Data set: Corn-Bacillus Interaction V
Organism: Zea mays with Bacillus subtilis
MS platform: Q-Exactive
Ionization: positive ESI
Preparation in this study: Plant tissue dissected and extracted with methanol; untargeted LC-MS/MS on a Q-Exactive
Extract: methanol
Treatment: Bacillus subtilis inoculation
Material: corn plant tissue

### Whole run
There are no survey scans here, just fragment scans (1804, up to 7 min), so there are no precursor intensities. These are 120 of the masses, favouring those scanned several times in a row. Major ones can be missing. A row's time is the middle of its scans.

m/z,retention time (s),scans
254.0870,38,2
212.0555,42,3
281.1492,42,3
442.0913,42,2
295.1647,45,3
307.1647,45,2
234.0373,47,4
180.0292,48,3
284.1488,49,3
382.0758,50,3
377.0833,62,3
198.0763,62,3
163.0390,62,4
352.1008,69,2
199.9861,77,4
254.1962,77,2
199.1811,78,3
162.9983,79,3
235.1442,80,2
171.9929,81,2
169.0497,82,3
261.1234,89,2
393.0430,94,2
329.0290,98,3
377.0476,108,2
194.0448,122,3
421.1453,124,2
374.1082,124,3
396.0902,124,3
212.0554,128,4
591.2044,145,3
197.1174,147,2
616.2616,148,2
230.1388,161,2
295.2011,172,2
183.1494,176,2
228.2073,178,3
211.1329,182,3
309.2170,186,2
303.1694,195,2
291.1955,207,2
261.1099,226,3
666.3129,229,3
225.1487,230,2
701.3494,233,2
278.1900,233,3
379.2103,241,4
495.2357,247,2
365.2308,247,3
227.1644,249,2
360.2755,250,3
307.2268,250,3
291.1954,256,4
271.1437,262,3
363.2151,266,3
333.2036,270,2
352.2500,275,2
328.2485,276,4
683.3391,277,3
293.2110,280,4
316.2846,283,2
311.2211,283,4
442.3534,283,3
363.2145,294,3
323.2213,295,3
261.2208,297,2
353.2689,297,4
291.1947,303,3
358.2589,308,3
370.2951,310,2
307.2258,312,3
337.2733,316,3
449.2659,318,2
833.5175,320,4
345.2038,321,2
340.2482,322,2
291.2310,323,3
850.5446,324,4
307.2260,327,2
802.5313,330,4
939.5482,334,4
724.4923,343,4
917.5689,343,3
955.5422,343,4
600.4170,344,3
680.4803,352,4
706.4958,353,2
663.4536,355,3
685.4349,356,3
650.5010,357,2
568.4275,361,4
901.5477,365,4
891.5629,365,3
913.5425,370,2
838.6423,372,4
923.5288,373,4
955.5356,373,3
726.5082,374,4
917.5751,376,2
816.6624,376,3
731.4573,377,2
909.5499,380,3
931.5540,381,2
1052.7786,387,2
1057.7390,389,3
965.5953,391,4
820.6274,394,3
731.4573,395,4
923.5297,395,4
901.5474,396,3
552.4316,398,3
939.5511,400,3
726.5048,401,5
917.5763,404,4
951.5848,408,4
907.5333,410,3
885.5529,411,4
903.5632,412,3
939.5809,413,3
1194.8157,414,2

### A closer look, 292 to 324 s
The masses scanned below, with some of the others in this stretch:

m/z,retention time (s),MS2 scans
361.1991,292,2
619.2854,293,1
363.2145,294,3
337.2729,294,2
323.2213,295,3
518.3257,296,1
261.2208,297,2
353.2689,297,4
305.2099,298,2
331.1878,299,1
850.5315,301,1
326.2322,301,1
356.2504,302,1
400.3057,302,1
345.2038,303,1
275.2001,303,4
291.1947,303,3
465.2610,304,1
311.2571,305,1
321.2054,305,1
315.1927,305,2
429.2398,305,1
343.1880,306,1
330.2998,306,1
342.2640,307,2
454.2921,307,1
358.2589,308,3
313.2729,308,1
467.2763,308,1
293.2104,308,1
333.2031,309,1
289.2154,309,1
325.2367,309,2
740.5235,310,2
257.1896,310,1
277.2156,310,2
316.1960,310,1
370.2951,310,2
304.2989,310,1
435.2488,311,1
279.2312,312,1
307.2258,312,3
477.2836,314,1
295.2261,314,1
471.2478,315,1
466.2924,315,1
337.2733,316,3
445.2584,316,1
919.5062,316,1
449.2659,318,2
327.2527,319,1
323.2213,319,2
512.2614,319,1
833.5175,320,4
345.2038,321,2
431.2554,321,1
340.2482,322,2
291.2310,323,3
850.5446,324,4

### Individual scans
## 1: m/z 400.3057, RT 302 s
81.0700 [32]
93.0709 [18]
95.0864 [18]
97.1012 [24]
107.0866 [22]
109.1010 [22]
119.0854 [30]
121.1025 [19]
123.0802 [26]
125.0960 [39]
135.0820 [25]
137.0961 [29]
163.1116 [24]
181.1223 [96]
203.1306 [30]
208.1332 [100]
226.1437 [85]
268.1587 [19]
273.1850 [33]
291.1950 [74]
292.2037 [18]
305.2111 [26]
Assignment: Ion formula probably C22H42NO5+. (p = 0.88).
Fragment ions: 305.2111 C19H29O3+; 226.1437 C12H20NO3+ (loss of C10H22O2); 208.1332 C12H18NO2+; 203.1306 C13H17NO+•; 181.1223 C11H17O2+; 163.1116 C11H15O+; 137.0961 C9H13O+; 125.0960 C8H13O+; 123.0802 C8H11O+; 119.0854 C9H11+; 109.1010 C8H13+; 97.1012 C7H13+; 95.0864 C7H11+; 93.0709 C7H9+; 81.0700 C6H9+

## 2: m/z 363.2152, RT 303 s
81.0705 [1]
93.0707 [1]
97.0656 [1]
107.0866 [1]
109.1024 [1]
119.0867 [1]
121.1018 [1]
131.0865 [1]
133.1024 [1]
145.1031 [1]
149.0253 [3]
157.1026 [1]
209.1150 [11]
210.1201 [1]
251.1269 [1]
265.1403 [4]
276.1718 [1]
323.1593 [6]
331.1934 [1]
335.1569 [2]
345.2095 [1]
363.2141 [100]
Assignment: C19H32NaO5+; most likely C19H32O5 as [M+Na]+. No structure assigned. A better scan would help confirm this. (p = 0.81).
Fragment ions: 363.2141 C19H32NaO5+ precursor; 265.1403 C13H22NaO4+ (loss of C6H10O); 209.1150 C10H18NaO3+ (loss of C9H14O2); 131.0865 C10H11+; 121.1018 C9H13+; 107.0866 C8H11+; 97.0656 C6H9O+; 93.0707 C7H9+; 81.0705 C6H9+

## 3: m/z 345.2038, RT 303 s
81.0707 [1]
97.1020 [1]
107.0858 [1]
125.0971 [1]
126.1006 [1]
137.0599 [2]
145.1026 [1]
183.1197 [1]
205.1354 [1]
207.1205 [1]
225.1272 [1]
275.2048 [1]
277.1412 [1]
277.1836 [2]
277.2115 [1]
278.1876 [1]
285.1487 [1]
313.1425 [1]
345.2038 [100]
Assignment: Ion formula probably C19H30NaO4+. A better scan would help confirm this.

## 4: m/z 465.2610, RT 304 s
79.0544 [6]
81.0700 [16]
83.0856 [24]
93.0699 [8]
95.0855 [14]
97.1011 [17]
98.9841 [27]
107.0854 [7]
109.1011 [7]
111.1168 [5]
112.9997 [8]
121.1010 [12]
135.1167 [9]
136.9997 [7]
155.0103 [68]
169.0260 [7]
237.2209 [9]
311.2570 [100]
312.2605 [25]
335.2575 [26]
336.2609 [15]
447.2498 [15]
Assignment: Ion formula probably C22H42O8P+. (p = 0.81). Class: Glycerophospholipids.
Fragment ions: 447.2498 C22H40O7P+ (loss of H2O); 335.2575 C21H35O3+; 311.2570 C19H35O3+ (loss of C3H7O5P); 237.2209 C16H29O+; 169.0260 C4H10O5P+; 155.0103 C3H8O5P+; 136.9997 C3H6O4P+; 135.1167 C10H15+; 121.1010 C9H13+; 112.9997 CH6O4P+; 111.1168 C8H15+; 109.1011 C8H13+; 107.0854 C8H11+; 98.9841 H4O4P+; 97.1011 C7H13+; 95.0855 C7H11+; 93.0699 C7H9+; 83.0856 C6H11+; 81.0700 C6H9+; 79.0544 C6H7+

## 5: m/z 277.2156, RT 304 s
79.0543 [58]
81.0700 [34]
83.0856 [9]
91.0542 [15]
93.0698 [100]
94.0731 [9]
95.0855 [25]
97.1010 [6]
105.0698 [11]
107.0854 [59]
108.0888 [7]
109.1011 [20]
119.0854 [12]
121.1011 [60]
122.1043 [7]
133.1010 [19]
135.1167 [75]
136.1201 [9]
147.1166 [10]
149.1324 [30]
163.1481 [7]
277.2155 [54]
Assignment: Ion formula C18H29O2+; adduct and structure open. Possibly formed in the source. (p = 1.00).
Fragment ions: 277.2155 C18H29O2+ precursor; 163.1481 C12H19+ (loss of C6H10O2); 149.1324 C11H17+ (loss of C7H12O2); 147.1166 C11H15+ (loss of C7H14O2); 135.1167 C10H15+ (loss of C8H14O2); 133.1010 C10H13+ (loss of C8H16O2); 121.1011 C9H13+ (loss of C9H16O2); 119.0854 C9H11+ (loss of C9H18O2); 109.1011 C8H13+ (loss of C10H16O2); 107.0854 C8H11+ (loss of C10H18O2); 105.0698 C8H9+ (loss of C10H20O2); 97.1010 C7H13+ (loss of C11H16O2); 95.0855 C7H11+ (loss of C11H18O2); 93.0698 C7H9+ (loss of C11H20O2); 91.0542 C7H7+ (loss of C11H22O2); 83.0856 C6H11+ (loss of C12H18O2); 81.0700 C6H9+ (loss of C12H20O2); 79.0543 C6H7+ (loss of C12H22O2)

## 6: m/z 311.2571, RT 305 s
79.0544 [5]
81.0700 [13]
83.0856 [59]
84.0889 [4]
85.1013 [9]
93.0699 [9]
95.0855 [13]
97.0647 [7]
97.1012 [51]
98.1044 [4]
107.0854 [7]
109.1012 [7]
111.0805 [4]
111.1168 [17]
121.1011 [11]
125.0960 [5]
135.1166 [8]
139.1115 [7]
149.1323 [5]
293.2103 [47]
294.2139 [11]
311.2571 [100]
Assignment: Tentatively the lipid MG 16:1 (C19H36O4, [M+H-H2O]+). (p = 0.76).
Fragment ions: 311.2571 C19H35O3+ precursor; 149.1323 C11H17+ (loss of C8H18O3); 139.1115 C9H15O+ (loss of C10H20O2); 135.1166 C10H15+ (loss of C9H20O3); 125.0960 C8H13O+ (loss of C11H22O2); 121.1011 C9H13+ (loss of C10H22O3); 111.1168 C8H15+; 111.0805 C7H11O+; 109.1012 C8H13+; 107.0854 C8H11+; 97.1012 C7H13+; 97.0647 C6H9O+; 95.0855 C7H11+; 93.0699 C7H9+; 85.1013 C6H13+; 83.0856 C6H11+; 81.0700 C6H9+; 79.0544 C6H7+

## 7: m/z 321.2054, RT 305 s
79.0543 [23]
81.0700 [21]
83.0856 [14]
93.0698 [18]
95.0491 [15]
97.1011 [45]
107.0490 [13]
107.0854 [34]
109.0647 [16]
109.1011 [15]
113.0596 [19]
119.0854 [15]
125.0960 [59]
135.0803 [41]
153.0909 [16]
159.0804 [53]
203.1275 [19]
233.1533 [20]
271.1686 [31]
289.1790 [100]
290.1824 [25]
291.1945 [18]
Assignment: C19H29O4+; most likely C19H28O4 as [M+H]+. No structure assigned. (p = 0.94).
Fragment ions: 291.1945 C18H27O3+ (loss of CH2O); 289.1790 C18H25O3+ (loss of CH4O); 271.1686 C18H23O2+; 233.1533 C15H21O2+ (loss of C4H8O2); 203.1275 C10H19O4+ (loss of C9H10); 159.0804 C11H11O+ (loss of C8H18O3); 153.0909 C9H13O2+ (loss of C10H16O2); 135.0803 C9H11O+ (loss of C10H18O3); 125.0960 C8H13O+ (loss of C11H16O3); 119.0854 C9H11+; 113.0596 C6H9O2+; 109.1011 C8H13+; 109.0647 C7H9O+; 107.0854 C8H11+; 107.0490 C7H7O+; 97.1011 C7H13+; 95.0491 C6H7O+; 93.0698 C7H9+; 83.0856 C6H11+; 81.0700 C6H9+; 79.0543 C6H7+

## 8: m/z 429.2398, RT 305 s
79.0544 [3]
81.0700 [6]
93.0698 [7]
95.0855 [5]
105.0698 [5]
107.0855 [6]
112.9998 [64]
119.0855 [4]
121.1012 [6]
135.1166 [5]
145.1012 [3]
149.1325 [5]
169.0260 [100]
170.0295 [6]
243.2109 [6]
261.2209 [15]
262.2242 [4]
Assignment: Fragments with one fitting formula: 135.1166 C10H15+, 121.1012 C9H13+, 107.0855 C8H11+, 95.0855 C7H11+, 93.0698 C7H9+, 81.0700 C6H9+. Formula candidates: C22H38O6P+, score 0.48. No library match.

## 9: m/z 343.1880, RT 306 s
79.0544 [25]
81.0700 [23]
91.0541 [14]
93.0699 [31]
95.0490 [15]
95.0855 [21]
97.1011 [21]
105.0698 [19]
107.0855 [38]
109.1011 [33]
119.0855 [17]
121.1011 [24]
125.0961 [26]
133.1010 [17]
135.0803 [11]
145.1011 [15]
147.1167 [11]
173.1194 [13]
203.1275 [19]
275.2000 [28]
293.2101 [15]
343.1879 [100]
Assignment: Elutes with scan 7, and the two masses fit one molecule, C19H28O4, as [M+H]+ there and [M+Na]+ here. So this ion is probably C19H28NaO4+.
Fragment ions: 343.1879 C19H28NaO4+ precursor; 203.1275 C10H19O4+ (loss of C9H9Na); 147.1167 C11H15+ (loss of C8H13NaO4); 145.1011 C11H13+ (loss of C8H15NaO4); 135.0803 C9H11O+; 133.1010 C10H13+; 125.0961 C8H13O+; 121.1011 C9H13+; 119.0855 C9H11+; 109.1011 C8H13+; 107.0855 C8H11+; 105.0698 C8H9+; 97.1011 C7H13+; 95.0855 C7H11+; 95.0490 C6H7O+; 93.0699 C7H9+; 91.0541 C7H7+; 81.0700 C6H9+; 79.0544 C6H7+

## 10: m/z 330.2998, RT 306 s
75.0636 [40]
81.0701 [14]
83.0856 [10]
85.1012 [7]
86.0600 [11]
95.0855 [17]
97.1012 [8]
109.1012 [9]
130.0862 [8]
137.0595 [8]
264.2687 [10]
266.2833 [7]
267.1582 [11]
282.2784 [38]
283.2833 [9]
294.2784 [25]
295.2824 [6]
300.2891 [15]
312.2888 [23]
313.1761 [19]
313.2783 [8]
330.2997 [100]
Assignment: Ion formula C19H40NO3+; adduct and structure open. (p = 0.99).
Fragment ions: 330.2997 C19H40NO3+ precursor; 312.2888 C19H38NO2+ (loss of H2O); 300.2891 C18H38NO2+ (loss of CH2O); 294.2784 C19H36NO+ (loss of 2 H2O); 282.2784 C18H36NO+ (loss of CH4O2); 266.2833 C18H36N+ (loss of CH2O2 + H2O); 264.2687 C18H34N+; 130.0862 C6H12NO2+; 109.1012 C8H13+; 97.1012 C7H13+; 95.0855 C7H11+; 86.0600 C4H8NO+; 85.1012 C6H13+; 83.0856 C6H11+; 81.0701 C6H9+

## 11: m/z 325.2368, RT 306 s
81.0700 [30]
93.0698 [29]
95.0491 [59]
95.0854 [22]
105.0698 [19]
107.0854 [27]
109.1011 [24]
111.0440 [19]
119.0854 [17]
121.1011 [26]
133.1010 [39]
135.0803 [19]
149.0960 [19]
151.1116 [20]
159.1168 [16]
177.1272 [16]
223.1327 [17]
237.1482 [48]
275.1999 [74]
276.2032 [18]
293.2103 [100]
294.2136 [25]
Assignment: C19H33O4+; most likely C19H32O4 as [M+H]+. No structure assigned. (p = 0.93).
Fragment ions: 293.2103 C18H29O3+ (loss of CH4O); 275.1999 C18H27O2+; 237.1482 C14H21O3+ (loss of C5H12O); 223.1327 C13H19O3+ (loss of C6H14O); 177.1272 C12H17O+ (loss of C7H16O3); 159.1168 C12H15+; 151.1116 C10H15O+ (loss of C9H18O3); 149.0960 C10H13O+ (loss of C9H20O3); 135.0803 C9H11O+ (loss of C10H22O3); 133.1010 C10H13+ (loss of C9H20O4); 121.1011 C9H13+; 119.0854 C9H11+; 111.0440 C6H7O2+; 109.1011 C8H13+; 107.0854 C8H11+; 105.0698 C8H9+; 95.0854 C7H11+; 95.0491 C6H7O+; 93.0698 C7H9+; 81.0700 C6H9+

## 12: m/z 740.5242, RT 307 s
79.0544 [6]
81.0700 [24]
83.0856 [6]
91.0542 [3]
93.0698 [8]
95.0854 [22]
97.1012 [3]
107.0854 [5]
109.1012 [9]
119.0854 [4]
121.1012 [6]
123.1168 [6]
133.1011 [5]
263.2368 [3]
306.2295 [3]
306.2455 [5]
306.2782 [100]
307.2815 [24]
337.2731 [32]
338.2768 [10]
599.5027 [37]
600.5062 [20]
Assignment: PE 36:4, C41H74NO8P, [M+H]+; phosphatidylethanolamine by its class-specific fragments. Sum composition; the individual chains are not resolved.
Fragment ions: 599.5027 C39H67O4+ (loss of C2H8NO4P); 337.2731 C21H37O3+; 306.2782 C20H36NO+; 133.1011 C10H13+; 123.1168 C9H15+; 121.1012 C9H13+; 119.0854 C9H11+; 109.1012 C8H13+; 107.0854 C8H11+; 95.0854 C7H11+; 93.0698 C7H9+; 83.0856 C6H11+; 81.0700 C6H9+; 79.0544 C6H7+

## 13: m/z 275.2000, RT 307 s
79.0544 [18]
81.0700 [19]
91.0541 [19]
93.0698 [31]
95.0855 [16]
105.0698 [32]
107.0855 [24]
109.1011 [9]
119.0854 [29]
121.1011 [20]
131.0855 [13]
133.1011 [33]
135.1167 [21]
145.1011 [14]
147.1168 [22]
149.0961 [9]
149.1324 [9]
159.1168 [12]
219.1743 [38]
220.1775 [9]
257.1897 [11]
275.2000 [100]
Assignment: Ion formula C18H27O2+; adduct and structure open. (p = 1.00). Class: Fatty Acyls.
Fragment ions: 275.2000 C18H27O2+ precursor; 257.1897 C18H25O+ (loss of H2O); 219.1743 C15H23O+ (loss of C3H4O); 159.1168 C12H15+ (loss of C6H12O2); 149.1324 C11H17+ (loss of C7H10O2); 149.0961 C10H13O+ (loss of C8H14O); 147.1168 C11H15+ (loss of C7H12O2); 145.1011 C11H13+ (loss of C7H14O2); 135.1167 C10H15+ (loss of C8H12O2); 133.1011 C10H13+ (loss of C8H14O2); 131.0855 C10H11+ (loss of C8H16O2); 121.1011 C9H13+ (loss of C9H14O2); 119.0854 C9H11+ (loss of C9H16O2); 109.1011 C8H13+ (loss of C10H14O2); 107.0855 C8H11+ (loss of C10H16O2); 105.0698 C8H9+ (loss of C10H18O2); 95.0855 C7H11+ (loss of C11H16O2); 93.0698 C7H9+ (loss of C11H18O2); 91.0541 C7H7+ (loss of C11H20O2); 81.0700 C6H9+ (loss of C12H18O2); 79.0544 C6H7+ (loss of C12H20O2)

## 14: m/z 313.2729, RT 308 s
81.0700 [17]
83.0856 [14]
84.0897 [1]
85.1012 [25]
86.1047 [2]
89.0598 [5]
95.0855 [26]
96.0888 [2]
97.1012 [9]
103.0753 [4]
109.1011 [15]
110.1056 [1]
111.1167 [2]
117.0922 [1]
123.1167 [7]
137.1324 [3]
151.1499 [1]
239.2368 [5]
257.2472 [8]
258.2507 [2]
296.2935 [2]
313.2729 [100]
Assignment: Ion formula C19H37O3+; adduct and structure open. (p = 1.00).
Fragment ions: 313.2729 C19H37O3+ precursor; 257.2472 C16H33O2+ (loss of C3H4O); 239.2368 C16H31O+ (loss of C3H6O2); 137.1324 C10H17+ (loss of C9H20O3); 123.1167 C9H15+ (loss of C10H22O3); 111.1167 C8H15+; 109.1011 C8H13+; 103.0753 C5H11O2+; 97.1012 C7H13+; 95.0855 C7H11+; 85.1012 C6H13+; 83.0856 C6H11+; 81.0700 C6H9+

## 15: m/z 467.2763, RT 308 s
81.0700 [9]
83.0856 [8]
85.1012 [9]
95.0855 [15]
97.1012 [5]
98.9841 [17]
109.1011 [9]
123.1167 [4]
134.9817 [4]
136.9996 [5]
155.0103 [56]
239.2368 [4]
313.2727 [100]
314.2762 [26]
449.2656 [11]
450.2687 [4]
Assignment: Ion formula probably C22H44O8P+. (p = 0.68).
Fragment ions: 449.2656 C22H42O7P+ (loss of H2O); 313.2727 C19H37O3+ (loss of C3H7O5P); 239.2368 C16H31O+; 155.0103 C3H8O5P+; 136.9996 C3H6O4P+; 109.1011 C8H13+; 98.9841 H4O4P+; 97.1012 C7H13+; 95.0855 C7H11+; 85.1012 C6H13+; 83.0856 C6H11+; 81.0700 C6H9+

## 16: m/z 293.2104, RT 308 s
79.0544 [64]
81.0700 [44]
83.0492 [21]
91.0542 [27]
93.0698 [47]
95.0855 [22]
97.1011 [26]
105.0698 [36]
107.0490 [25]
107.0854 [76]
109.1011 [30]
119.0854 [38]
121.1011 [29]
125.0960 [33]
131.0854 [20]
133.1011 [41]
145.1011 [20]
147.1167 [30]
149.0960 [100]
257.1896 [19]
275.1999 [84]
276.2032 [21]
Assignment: Ion formula C18H29O3+; adduct and structure open. (p = 1.00).
Fragment ions: 275.1999 C18H27O2+ (loss of H2O); 257.1896 C18H25O+ (loss of 2 H2O); 149.0960 C10H13O+ (loss of C8H16O2); 147.1167 C11H15+ (loss of C7H14O3); 145.1011 C11H13+ (loss of C7H16O3); 133.1011 C10H13+ (loss of C8H16O3); 131.0854 C10H11+ (loss of C8H18O3); 125.0960 C8H13O+ (loss of C10H16O2); 121.1011 C9H13+ (loss of C9H16O3); 119.0854 C9H11+ (loss of C9H18O3); 109.1011 C8H13+ (loss of C10H16O3); 107.0854 C8H11+ (loss of C10H18O3); 107.0490 C7H7O+ (loss of C11H22O2); 105.0698 C8H9+ (loss of C10H20O3); 97.1011 C7H13+ (loss of C11H16O3); 95.0855 C7H11+ (loss of C11H18O3); 93.0698 C7H9+; 91.0542 C7H7+; 83.0492 C5H7O+; 81.0700 C6H9+; 79.0544 C6H7+

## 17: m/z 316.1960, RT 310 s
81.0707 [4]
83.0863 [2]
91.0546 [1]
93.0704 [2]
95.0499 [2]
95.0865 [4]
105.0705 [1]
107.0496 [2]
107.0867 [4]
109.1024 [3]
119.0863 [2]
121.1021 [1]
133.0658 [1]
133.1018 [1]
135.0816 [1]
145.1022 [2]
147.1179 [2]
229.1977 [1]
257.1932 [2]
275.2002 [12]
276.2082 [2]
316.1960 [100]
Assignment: Fragments with one fitting formula: 121.1021 C9H13+, 107.0496 C7H7O+, 105.0705 C8H9+, 95.0865 C7H11+, 95.0499 C6H7O+, 93.0704 C7H9+, 91.0546 C7H7+, 83.0863 C6H11+, 81.0707 C6H9+. No formula scored well. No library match.

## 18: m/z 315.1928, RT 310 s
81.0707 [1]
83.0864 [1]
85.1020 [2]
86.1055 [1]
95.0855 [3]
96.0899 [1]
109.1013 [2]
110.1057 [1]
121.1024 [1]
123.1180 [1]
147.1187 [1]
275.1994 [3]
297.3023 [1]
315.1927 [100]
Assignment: Ion formula probably C18H28NaO3+. (p = 0.60).
Fragment ions: 315.1927 C18H28NaO3+ precursor; 109.1013 C8H13+; 95.0855 C7H11+; 85.1020 C6H13+; 83.0864 C6H11+; 81.0707 C6H9+

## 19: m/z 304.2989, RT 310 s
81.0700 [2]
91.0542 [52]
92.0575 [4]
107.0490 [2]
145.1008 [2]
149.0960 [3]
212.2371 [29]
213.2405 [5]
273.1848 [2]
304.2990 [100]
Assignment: [M]+ of C21H38N; probably Benzododecinium, CCCCCCCCCCCC[N+](C)(C)Cc1ccccc1 or a near isomer. (p = 0.78). Class: Benzene and substituted derivatives.
Fragment ions: 304.2990 C21H38N+ precursor; 212.2371 C14H30N+ (loss of C7H8); 91.0542 C7H7+; 81.0700 C6H9+

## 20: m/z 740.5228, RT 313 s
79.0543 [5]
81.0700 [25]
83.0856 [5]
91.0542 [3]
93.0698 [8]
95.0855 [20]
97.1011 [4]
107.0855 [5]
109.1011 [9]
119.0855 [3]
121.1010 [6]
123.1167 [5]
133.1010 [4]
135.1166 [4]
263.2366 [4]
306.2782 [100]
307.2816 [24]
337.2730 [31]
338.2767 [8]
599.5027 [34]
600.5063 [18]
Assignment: Level 3: PE 36:4 | C41H74NO8P | [M+H]+.
Fragment ions: 599.5027 C39H67O4+ (loss of C2H8NO4P); 337.2730 C21H37O3+; 306.2782 C20H36NO+; 135.1166 C10H15+; 133.1010 C10H13+; 123.1167 C9H15+; 121.1010 C9H13+; 109.1011 C8H13+; 107.0855 C8H11+; 95.0855 C7H11+; 93.0698 C7H9+; 83.0856 C6H11+; 81.0700 C6H9+; 79.0543 C6H7+

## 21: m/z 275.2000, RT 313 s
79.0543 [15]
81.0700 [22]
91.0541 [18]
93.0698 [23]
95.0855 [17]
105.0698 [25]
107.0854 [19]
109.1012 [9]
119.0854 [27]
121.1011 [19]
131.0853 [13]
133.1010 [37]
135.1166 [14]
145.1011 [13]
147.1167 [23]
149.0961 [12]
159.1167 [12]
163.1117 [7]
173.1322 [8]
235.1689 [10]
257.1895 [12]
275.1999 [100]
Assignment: Ion formula C18H27O2+; adduct and structure open. (p = 1.00). Class: Fatty Acyls.
Fragment ions: 275.1999 C18H27O2+ precursor; 257.1895 C18H25O+ (loss of H2O); 235.1689 C15H23O2+ (loss of C3H4); 173.1322 C13H17+ (loss of C5H10O2); 163.1117 C11H15O+ (loss of C7H12O); 159.1167 C12H15+ (loss of C6H12O2); 149.0961 C10H13O+ (loss of C8H14O); 147.1167 C11H15+ (loss of C7H12O2); 145.1011 C11H13+ (loss of C7H14O2); 135.1166 C10H15+ (loss of C8H12O2); 133.1010 C10H13+ (loss of C8H14O2); 131.0853 C10H11+ (loss of C8H16O2); 121.1011 C9H13+ (loss of C9H14O2); 119.0854 C9H11+ (loss of C9H16O2); 109.1012 C8H13+ (loss of C10H14O2); 107.0854 C8H11+ (loss of C10H16O2); 105.0698 C8H9+ (loss of C10H18O2); 95.0855 C7H11+ (loss of C11H16O2); 93.0698 C7H9+ (loss of C11H18O2); 91.0541 C7H7+ (loss of C11H20O2); 81.0700 C6H9+ (loss of C12H18O2); 79.0543 C6H7+ (loss of C12H20O2)

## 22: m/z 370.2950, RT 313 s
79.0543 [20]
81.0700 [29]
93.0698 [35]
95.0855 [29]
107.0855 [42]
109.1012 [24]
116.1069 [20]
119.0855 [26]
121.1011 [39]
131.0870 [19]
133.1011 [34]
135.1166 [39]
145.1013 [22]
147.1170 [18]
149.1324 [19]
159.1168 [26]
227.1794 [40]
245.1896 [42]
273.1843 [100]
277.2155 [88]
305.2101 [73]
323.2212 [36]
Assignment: Ion formula C21H40NO4+; adduct and structure open. (p = 0.95).
Fragment ions: 277.2155 C18H29O2+; 159.1168 C12H15+; 149.1324 C11H17+; 147.1170 C11H15+; 145.1013 C11H13+; 135.1166 C10H15+; 133.1011 C10H13+; 121.1011 C9H13+; 119.0855 C9H11+; 109.1012 C8H13+; 107.0855 C8H11+; 95.0855 C7H11+; 93.0698 C7H9+; 81.0700 C6H9+; 79.0543 C6H7+

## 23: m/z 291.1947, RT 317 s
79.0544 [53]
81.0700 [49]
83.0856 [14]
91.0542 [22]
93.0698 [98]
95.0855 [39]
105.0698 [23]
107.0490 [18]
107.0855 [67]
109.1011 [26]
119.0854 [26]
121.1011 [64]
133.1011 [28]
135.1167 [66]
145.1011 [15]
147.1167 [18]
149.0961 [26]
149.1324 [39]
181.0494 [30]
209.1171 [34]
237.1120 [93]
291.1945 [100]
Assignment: Ion formula C18H27O3+; adduct and structure open. (p = 0.99).
Fragment ions: 291.1945 C18H27O3+ precursor; 209.1171 C12H17O3+ (loss of C6H10); 149.1324 C11H17+ (loss of C7H10O3); 149.0961 C10H13O+ (loss of C8H14O2); 147.1167 C11H15+ (loss of C7H12O3); 145.1011 C11H13+ (loss of C7H14O3); 135.1167 C10H15+ (loss of C8H12O3); 133.1011 C10H13+ (loss of C8H14O3); 121.1011 C9H13+ (loss of C9H14O3); 119.0854 C9H11+ (loss of C9H16O3); 109.1011 C8H13+ (loss of C10H14O3); 107.0855 C8H11+ (loss of C10H16O3); 107.0490 C7H7O+ (loss of C11H20O2); 105.0698 C8H9+ (loss of C10H18O3); 95.0855 C7H11+ (loss of C11H16O3); 93.0698 C7H9+ (loss of C11H18O3); 91.0542 C7H7+; 83.0856 C6H11+; 81.0700 C6H9+; 79.0544 C6H7+

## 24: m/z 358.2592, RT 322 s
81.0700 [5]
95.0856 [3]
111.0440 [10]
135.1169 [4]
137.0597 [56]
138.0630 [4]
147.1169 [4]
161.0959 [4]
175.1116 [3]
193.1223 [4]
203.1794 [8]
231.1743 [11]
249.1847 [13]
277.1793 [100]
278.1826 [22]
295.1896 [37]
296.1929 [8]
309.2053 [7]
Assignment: C19H36NO5+; most likely C19H32O5 as [M+NH4]+. No structure assigned. (p = 0.99).
Chance of each structure for C19H32O5 [M+NH4]+: COC(=O)CCCCCCCCCCC1(OC)OC(=O)C(C)=C1C (38%); none of these (62%)
Fragment ions: 309.2053 C18H29O4+; 295.1896 C17H27O4+; 277.1793 C17H25O3+; 249.1847 C16H25O2+; 231.1743 C16H23O+; 147.1169 C11H15+; 137.0597 C8H9O2+; 135.1169 C10H15+; 111.0440 C6H7O2+; 81.0700 C6H9+

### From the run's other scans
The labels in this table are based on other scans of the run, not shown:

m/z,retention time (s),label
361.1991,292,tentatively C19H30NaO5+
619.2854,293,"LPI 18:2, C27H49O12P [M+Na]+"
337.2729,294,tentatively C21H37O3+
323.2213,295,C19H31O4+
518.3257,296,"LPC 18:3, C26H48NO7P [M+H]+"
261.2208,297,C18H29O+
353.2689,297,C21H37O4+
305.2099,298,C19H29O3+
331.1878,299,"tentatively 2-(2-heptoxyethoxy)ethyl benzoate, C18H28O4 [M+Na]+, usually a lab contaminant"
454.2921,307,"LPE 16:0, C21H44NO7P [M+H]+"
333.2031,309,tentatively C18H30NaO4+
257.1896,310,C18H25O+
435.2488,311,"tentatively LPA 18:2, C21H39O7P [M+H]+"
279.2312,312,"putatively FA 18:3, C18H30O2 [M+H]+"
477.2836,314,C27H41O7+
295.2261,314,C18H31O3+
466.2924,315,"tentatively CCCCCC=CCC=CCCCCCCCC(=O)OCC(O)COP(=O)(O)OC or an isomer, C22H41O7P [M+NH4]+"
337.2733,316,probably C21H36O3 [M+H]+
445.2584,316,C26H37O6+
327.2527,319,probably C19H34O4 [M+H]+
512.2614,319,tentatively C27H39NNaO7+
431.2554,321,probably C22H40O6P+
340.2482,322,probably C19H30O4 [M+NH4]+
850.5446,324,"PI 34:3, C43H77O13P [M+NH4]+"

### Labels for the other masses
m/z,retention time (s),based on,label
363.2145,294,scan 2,probably C19H32O5 [M+Na]+
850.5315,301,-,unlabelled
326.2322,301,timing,"probably [M+NH4]+ of the molecule that gives 331.1878 (tentatively 2-(2-heptoxyethoxy)ethyl benzoate), usually a lab contaminant"
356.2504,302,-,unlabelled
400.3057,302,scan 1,tentatively C22H42NO5+
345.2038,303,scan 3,tentatively C19H30NaO4+
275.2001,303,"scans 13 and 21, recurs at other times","C18H27O2+ (perhaps background, or a peak's tail)"
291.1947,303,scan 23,C18H27O3+
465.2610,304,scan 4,tentatively C22H42O8P+
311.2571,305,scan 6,"tentatively MG 16:1, C19H36O4 [M+H-H2O]+"
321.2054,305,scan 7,probably C19H28O4 [M+H]+
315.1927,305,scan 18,tentatively C18H28NaO3+
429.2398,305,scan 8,unlabelled
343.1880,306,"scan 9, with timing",probably [M+Na]+ of the molecule that gives 321.2054 (C19H28O4)
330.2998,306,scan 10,C19H40NO3+
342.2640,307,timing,probably [M+NH4]+ of the molecule that gives 325.2367 (C19H32O4)
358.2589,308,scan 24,probably C19H32O5 [M+NH4]+
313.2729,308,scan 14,C19H37O3+
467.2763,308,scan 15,tentatively C22H44O8P+
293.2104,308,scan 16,C18H29O3+
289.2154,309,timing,probably [M+H-2H2O]+ of the molecule that gives 325.2367 (C19H32O4)
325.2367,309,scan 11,probably C19H32O4 [M+H]+
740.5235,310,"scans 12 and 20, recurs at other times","PE 36:4, C41H74NO8P [M+H]+ (perhaps background, or a peak's tail)"
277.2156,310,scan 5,C18H29O2+
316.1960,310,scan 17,unlabelled
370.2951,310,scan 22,C21H40NO4+
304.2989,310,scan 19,"likely Benzododecinium or an isomer, C21H38N [M]+, usually a lab contaminant"
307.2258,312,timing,probably [M+H-H2O]+ of the molecule that gives 325.2367 (C19H32O4)
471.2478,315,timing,probably [M+Na]+ of the molecule that gives 466.2924 (tentatively CCCCCC=CCC=CCCCCCCCC(=O)OCC(O)COP(=O)(O)OC or an isomer)
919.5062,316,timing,probably [2M+Na]+ of the molecule that gives 466.2924 (tentatively CCCCCC=CCC=CCCCCCCCC(=O)OCC(O)COP(=O)(O)OC or an isomer)
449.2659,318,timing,probably [M+H]+ of the molecule that gives 466.2924 (tentatively CCCCCC=CCC=CCCCCCCCC(=O)OCC(O)COP(=O)(O)OC or an isomer)
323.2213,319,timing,probably [M+H]+ of the molecule that gives 340.2482 (C19H30O4)
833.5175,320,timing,probably [M+H]+ of the molecule that gives 850.5446 (PI 34:3)
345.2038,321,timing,probably [M+Na]+ of the molecule that gives 340.2482 (C19H30O4)
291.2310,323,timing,probably [M+H-2H2O]+ of the molecule that gives 327.2527 (C19H34O4)

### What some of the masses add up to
- At 299 s, 2 masses probably come from one molecule, tentatively 2-(2-heptoxyethoxy)ethyl benzoate (C18H28O4), usually a lab contaminant: 331.1878 [M+Na]+ and 326.2322 [M+NH4]+.
- At 305 s, 2 masses probably come from one molecule, C19H28O4: 321.2054 [M+H]+ and 343.1880 [M+Na]+.
- At 309 s, 4 masses probably come from one molecule, C19H32O4: 325.2367 [M+H]+, 342.2640 [M+NH4]+, 307.2258 [M+H-H2O]+ and 289.2154 [M+H-2H2O]+.
- At 315 s, 4 masses probably come from one molecule, tentatively CCCCCC=CCC=CCCCCCCCC(=O)OCC(O)COP(=O)(O)OC or an isomer (C22H41O7P): 466.2924 [M+NH4]+, 449.2659 [M+H]+, 471.2478 [M+Na]+ and 919.5062 [2M+Na]+.
- At 319 s, 2 masses probably come from one molecule, C19H34O4: 327.2527 [M+H]+ and 291.2310 [M+H-2H2O]+.
- At 322 s, 3 masses probably come from one molecule, C19H30O4: 340.2482 [M+NH4]+, 323.2213 [M+H]+ and 345.2038 [M+Na]+.
- At 324 s, 2 masses probably come from one molecule, PI 34:3 (C43H77O13P): 850.5446 [M+NH4]+ and 833.5175 [M+H]+.